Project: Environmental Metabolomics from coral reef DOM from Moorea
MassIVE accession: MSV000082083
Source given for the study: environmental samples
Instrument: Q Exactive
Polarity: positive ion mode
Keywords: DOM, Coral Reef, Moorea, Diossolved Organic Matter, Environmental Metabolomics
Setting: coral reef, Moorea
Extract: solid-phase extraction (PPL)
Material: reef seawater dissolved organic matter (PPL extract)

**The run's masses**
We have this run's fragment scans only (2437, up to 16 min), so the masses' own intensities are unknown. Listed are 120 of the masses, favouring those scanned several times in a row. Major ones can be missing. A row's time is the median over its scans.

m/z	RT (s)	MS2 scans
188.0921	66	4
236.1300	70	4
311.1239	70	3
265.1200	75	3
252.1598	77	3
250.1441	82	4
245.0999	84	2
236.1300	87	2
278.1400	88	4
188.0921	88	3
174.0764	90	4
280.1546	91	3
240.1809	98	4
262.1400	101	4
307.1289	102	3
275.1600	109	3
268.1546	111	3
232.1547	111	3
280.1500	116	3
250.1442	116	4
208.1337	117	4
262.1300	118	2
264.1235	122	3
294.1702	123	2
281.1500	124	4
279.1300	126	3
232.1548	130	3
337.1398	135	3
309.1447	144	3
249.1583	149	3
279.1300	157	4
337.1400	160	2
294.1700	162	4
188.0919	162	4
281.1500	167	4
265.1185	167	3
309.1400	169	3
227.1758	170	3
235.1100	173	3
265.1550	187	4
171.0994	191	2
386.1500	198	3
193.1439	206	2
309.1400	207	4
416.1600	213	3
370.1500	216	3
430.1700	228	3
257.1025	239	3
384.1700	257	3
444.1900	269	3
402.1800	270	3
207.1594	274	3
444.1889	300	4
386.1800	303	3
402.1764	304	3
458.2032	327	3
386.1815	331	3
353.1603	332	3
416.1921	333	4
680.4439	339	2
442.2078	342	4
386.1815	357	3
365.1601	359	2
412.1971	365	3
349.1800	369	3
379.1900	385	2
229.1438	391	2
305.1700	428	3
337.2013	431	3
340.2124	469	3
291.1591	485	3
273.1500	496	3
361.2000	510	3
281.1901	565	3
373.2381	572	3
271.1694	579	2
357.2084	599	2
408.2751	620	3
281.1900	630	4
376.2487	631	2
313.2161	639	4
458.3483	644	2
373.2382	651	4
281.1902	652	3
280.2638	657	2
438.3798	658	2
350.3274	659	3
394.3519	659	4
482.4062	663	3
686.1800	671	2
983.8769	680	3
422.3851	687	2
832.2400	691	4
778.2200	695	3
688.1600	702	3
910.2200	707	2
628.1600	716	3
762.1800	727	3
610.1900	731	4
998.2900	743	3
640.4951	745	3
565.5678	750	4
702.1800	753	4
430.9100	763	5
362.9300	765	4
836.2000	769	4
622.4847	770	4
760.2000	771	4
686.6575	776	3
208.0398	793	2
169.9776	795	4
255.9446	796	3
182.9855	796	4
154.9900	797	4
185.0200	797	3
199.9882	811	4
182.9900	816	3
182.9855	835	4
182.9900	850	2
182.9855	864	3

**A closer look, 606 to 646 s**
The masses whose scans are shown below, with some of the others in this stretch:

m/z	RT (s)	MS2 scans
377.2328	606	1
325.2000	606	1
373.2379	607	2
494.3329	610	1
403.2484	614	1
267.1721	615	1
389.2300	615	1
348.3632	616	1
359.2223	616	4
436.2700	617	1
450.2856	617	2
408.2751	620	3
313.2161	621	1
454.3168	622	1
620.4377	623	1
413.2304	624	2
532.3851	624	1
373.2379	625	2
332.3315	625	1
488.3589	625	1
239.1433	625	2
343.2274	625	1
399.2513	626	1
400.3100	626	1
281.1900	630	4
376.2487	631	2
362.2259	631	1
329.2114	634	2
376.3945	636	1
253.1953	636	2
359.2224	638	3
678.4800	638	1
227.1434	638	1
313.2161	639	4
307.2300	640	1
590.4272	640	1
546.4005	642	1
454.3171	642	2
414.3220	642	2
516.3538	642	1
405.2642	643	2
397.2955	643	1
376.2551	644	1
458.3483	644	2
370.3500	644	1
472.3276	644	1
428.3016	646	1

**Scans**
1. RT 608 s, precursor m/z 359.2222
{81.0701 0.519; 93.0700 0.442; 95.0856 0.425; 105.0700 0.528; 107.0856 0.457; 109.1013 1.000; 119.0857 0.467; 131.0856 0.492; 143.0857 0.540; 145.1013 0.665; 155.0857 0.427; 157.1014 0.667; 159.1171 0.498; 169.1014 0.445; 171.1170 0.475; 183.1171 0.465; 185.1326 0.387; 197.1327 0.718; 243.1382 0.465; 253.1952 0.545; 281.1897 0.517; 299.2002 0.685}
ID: Level 3: related to the [M+H-H2O]+ ion of 7-hydroxy-1,4a-dimethyl-9-oxo-7-propan-2-yl-2,3,4,4b,5,6,10,10a-octahydrophenanthrene-1-carboxylic acid, CC(C)C1(O)C=C2C(=O)CC3C(C)(C(=O)O)CCCC3(C)C2CC1, with +C2H2O (+42.0106 Da). That gives C22H31O4+. The formula is firmer than the structure.

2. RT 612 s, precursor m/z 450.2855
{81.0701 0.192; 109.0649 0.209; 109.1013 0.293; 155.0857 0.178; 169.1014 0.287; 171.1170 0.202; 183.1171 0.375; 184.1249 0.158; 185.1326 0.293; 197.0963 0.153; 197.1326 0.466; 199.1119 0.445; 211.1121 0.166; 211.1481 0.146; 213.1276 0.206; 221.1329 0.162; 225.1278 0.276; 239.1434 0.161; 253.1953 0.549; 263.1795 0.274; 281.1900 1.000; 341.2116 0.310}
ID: C25H40NO6+; most likely C25H36O6 as [M+NH4]+. No structure assigned. Confidence 0.99.

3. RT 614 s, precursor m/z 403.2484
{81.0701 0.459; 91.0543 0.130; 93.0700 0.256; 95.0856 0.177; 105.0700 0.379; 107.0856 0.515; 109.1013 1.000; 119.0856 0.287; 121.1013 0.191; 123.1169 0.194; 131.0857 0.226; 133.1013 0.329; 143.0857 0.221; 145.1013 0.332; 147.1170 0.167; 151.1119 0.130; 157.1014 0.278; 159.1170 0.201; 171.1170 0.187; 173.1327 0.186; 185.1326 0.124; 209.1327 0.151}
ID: C24H35O5+; most likely C24H34O5 as [M+H]+. No structure assigned. Confidence 0.84.

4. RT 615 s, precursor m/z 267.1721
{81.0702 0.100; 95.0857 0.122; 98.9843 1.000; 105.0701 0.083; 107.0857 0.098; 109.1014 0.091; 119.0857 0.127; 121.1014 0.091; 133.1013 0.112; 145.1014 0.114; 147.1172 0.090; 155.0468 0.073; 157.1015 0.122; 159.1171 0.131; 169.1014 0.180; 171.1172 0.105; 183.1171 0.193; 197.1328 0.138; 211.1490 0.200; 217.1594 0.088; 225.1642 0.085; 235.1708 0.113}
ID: C12H28O4P+; most likely C12H27O4P as [M+H]+. No structure assigned. Confidence 0.92. Class: Organic phosphoric acids and derivatives. A better scan would help confirm this.

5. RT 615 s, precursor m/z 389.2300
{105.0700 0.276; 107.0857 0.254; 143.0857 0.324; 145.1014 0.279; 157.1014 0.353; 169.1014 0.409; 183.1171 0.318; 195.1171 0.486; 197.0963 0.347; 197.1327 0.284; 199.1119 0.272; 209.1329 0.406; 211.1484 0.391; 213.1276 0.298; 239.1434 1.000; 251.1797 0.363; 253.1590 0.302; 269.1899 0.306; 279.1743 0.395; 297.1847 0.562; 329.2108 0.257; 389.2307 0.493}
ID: By mass alone: 169.1014 C13H13+, 157.1014 C12H13+, 143.0857 C11H11+, 107.0857 C8H11+, 105.0700 C8H9+.

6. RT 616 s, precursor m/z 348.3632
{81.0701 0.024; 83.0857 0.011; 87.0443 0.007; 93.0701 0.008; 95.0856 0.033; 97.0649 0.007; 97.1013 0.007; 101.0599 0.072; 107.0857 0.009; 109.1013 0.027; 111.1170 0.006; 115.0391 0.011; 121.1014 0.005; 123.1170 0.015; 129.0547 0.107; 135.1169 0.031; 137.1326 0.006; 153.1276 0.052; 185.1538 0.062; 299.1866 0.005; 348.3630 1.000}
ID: By mass alone: 135.1169 C10H15+, 129.0547 C6H9O3+, 109.1013 C8H13+, 101.0599 C5H9O2+, 95.0856 C7H11+.

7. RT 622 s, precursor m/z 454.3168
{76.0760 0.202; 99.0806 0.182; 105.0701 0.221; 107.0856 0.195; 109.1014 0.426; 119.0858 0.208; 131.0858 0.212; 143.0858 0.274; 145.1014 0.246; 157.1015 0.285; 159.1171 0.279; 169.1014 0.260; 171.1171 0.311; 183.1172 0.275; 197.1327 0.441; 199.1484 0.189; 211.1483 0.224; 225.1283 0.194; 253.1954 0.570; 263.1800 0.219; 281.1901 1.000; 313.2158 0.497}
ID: The ion is C25H44NO6+. Confidence 0.99.

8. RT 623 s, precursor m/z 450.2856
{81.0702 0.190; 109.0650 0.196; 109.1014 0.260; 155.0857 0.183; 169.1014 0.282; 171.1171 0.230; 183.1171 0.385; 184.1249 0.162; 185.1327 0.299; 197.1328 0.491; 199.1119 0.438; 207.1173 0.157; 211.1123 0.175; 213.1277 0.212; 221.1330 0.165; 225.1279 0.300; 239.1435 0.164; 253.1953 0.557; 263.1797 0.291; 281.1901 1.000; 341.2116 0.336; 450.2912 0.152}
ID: C25H40NO6+; most likely C25H36O6 as [M+NH4]+. No structure assigned. Confidence 0.99.

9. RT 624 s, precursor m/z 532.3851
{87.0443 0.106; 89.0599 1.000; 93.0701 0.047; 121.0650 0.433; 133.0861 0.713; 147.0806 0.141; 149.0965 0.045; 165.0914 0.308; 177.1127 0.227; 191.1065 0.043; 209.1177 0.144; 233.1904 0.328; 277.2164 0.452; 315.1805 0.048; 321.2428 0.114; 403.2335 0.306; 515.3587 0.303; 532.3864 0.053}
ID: Likely CC(C)(C)CC(C)(C)c1ccc(OCCOCCOCCOCCOCCOCCOCCO)cc1 (C28H50O8, [M+NH4]+). Confidence 0.74. Class: Benzene and substituted derivatives.
Structure candidates for C28H50O8 [M+NH4]+, most likely first: CC(C)(C)CC(C)(C)c1ccc(OCCOCCOCCOCCOCCOCCOCCO)cc1 0.74; not listed 0.26

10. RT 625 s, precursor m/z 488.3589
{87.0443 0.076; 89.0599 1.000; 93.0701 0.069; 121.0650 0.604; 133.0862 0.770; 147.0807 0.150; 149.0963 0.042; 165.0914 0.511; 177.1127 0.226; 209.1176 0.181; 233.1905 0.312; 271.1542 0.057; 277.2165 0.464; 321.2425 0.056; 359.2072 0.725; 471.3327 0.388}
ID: Likely CC(C)(C)CC(C)(C)c1ccc(OCCOCCOCCOCCOCCOCCO)cc1 (C26H46O7, [M+NH4]+). Confidence 0.78. Class: Benzene and substituted derivatives.
Structure candidates for C26H46O7 [M+NH4]+, most likely first: CC(C)(C)CC(C)(C)c1ccc(OCCOCCOCCOCCOCCOCCO)cc1 0.78; not listed 0.22

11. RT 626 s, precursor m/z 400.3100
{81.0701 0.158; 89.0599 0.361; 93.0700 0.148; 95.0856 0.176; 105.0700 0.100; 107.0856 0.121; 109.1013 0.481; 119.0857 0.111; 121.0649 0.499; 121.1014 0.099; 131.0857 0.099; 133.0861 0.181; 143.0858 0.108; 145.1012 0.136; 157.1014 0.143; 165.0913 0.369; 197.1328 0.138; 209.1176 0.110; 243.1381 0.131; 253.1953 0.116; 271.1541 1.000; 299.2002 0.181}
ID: By mass alone: 133.0861 C6H13O3+, 121.0649 C8H9O+, 109.1013 C8H13+, 95.0856 C7H11+, 89.0599 C4H9O2+. Often a marker: 133.0861 (polyethylene glycol unit), 89.0599 (polyethylene glycol unit); isomers are possible.

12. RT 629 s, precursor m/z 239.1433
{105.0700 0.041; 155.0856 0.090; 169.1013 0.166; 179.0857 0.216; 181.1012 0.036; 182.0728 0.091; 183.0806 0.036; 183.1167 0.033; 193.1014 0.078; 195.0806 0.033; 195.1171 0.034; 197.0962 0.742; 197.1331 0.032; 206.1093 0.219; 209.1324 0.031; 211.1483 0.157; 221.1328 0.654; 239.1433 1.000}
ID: The ion is C17H19O+. Confidence 1.00.

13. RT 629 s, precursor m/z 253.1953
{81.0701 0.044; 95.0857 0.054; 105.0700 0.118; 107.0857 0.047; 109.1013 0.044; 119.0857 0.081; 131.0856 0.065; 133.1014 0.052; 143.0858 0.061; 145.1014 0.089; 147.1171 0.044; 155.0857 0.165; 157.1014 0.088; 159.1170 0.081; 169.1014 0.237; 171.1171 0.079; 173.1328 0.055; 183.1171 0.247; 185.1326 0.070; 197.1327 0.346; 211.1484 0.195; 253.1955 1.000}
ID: The ion is C19H25+. Confidence 1.00.

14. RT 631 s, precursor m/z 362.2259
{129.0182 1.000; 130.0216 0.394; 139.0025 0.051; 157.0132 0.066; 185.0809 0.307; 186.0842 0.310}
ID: Likely Tributyl citrate, CCCCOC(=O)CC(O)(CC(=O)OCCCC)C(=O)OCCCC (C18H32O7, [M+H]+). Confidence 0.72. Class: Carboxylic acids and derivatives. What was isolated is the M+1 isotope of that ion.

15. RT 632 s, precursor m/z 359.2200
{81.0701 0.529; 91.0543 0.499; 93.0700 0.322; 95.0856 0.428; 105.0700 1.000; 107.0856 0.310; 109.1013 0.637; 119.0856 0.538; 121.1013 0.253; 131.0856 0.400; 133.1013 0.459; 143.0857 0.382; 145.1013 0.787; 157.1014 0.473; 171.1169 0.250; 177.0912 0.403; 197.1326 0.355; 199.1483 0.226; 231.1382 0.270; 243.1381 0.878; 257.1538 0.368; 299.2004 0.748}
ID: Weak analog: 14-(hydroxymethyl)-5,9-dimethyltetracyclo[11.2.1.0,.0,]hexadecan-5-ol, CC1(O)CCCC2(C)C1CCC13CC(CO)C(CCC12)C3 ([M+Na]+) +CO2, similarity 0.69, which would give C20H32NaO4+. Formula candidates: C20H32NaO4+, score 0.15. By mass alone: 119.0856 C9H11+, 109.1013 C8H13+, 105.0700 C8H9+, 91.0543 C7H7+, 81.0701 C6H9+. Often a marker: 91.0543 (benzyl or tropylium); isomers are possible.

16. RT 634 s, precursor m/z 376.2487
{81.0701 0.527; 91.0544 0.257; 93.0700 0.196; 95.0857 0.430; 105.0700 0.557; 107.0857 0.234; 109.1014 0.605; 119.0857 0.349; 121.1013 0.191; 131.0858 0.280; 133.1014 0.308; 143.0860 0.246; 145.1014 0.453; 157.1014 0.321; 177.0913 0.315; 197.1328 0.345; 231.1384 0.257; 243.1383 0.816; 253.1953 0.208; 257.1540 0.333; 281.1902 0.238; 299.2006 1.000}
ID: C22H34NO4+; most likely C22H30O4 as [M+NH4]+. No structure assigned. Confidence 0.98.

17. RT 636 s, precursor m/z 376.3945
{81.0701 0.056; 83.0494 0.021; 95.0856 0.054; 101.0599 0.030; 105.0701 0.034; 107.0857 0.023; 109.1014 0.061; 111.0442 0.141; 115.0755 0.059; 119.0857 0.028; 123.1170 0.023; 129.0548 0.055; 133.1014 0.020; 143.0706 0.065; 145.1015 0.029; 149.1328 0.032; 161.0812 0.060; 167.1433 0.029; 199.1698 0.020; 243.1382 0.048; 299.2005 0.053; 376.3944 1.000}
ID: The ion is C26H50N+. A better scan would help confirm this.

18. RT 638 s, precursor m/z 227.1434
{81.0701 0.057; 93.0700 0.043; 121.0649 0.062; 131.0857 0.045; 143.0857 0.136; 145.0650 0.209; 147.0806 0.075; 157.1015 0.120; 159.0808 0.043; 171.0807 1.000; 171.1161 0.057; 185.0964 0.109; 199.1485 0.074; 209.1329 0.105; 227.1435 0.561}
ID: The ion is C16H19O+. Confidence 1.00.

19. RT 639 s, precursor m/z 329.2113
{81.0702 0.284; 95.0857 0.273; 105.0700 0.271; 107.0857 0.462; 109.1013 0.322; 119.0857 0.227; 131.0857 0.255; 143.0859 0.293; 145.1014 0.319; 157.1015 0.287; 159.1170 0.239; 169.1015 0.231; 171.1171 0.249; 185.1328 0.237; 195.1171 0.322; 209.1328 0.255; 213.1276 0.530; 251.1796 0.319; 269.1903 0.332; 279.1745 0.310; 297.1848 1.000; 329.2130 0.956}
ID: The ion is C21H29O3+. Confidence 1.00.

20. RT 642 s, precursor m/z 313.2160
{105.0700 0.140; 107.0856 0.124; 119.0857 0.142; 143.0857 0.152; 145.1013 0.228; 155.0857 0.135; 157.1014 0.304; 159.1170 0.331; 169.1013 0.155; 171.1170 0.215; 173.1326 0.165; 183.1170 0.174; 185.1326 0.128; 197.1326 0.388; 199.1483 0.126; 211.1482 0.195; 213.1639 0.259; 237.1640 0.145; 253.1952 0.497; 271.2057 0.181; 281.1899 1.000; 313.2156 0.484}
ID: The ion is C21H29O2+. Confidence 1.00.

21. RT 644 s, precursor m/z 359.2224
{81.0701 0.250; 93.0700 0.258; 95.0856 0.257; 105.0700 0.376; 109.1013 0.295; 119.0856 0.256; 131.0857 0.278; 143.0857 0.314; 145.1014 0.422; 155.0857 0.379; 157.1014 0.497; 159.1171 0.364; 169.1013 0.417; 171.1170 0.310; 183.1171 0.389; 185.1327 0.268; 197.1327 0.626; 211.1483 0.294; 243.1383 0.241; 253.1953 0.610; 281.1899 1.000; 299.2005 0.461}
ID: The ion is C22H31O4+. Confidence 1.00.

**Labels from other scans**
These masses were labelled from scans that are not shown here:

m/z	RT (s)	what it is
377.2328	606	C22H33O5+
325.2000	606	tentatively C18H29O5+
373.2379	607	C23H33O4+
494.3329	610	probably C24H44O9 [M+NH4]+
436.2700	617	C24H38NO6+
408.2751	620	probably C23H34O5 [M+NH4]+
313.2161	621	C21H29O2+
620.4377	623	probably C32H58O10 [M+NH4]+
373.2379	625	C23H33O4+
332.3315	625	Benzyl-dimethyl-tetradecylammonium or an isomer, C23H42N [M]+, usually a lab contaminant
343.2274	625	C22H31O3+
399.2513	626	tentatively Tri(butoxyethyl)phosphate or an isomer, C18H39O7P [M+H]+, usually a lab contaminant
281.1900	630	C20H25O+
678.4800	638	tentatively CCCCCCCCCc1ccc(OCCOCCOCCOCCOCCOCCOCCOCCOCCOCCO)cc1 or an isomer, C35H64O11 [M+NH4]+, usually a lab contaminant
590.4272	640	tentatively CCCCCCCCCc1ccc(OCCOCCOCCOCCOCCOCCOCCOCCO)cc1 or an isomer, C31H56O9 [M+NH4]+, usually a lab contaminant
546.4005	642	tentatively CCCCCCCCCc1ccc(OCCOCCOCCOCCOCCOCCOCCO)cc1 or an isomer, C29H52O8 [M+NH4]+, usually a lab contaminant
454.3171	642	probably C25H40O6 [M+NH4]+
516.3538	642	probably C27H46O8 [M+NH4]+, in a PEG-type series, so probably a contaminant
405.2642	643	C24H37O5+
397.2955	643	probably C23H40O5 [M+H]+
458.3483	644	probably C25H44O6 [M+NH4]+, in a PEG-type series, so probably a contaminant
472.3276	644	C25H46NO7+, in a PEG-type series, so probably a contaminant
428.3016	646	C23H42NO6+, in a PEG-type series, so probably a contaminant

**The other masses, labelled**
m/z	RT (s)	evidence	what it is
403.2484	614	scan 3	probably C24H34O5 [M+H]+
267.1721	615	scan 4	probably C12H27O4P [M+H]+
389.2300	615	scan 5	unassigned
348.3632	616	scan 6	unassigned
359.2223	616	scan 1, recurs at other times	C22H31O4+ (perhaps background, or a peak's tail)
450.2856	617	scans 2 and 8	probably C25H36O6 [M+NH4]+
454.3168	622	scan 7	C25H44NO6+
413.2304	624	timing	probably [M+Na]+ of the molecule that gives 408.2751 (C23H34O5)
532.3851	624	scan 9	likely CC(C)(C)CC(C)(C)c1ccc(OCCOCCOCCOCCOCCOCCOCCO)cc1, C28H50O8 [M+NH4]+, usually a lab contaminant
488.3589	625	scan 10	likely CC(C)(C)CC(C)(C)c1ccc(OCCOCCOCCOCCOCCOCCO)cc1, C26H46O7 [M+NH4]+, usually a lab contaminant
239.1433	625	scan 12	C17H19O+
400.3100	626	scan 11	unassigned
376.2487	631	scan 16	probably C22H30O4 [M+NH4]+
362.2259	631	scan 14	perhaps an isotope peak of C18H33O7+
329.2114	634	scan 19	C21H29O3+
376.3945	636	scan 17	probably C26H50N+
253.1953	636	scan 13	C19H25+
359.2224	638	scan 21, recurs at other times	C22H31O4+ (perhaps background, or a peak's tail)
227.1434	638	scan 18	C16H19O+
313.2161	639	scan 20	C21H29O2+
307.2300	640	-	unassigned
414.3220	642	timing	probably [M+NH4]+ of the molecule that gives 397.2955 (C23H40O5)
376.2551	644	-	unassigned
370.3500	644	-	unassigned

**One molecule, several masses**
- At 620 s, 2 masses probably come from one molecule, C23H34O5: 408.2751 [M+NH4]+ and 413.2304 [M+Na]+.
- At 643 s, 2 masses probably come from one molecule, C23H40O5: 397.2955 [M+H]+ and 414.3220 [M+NH4]+.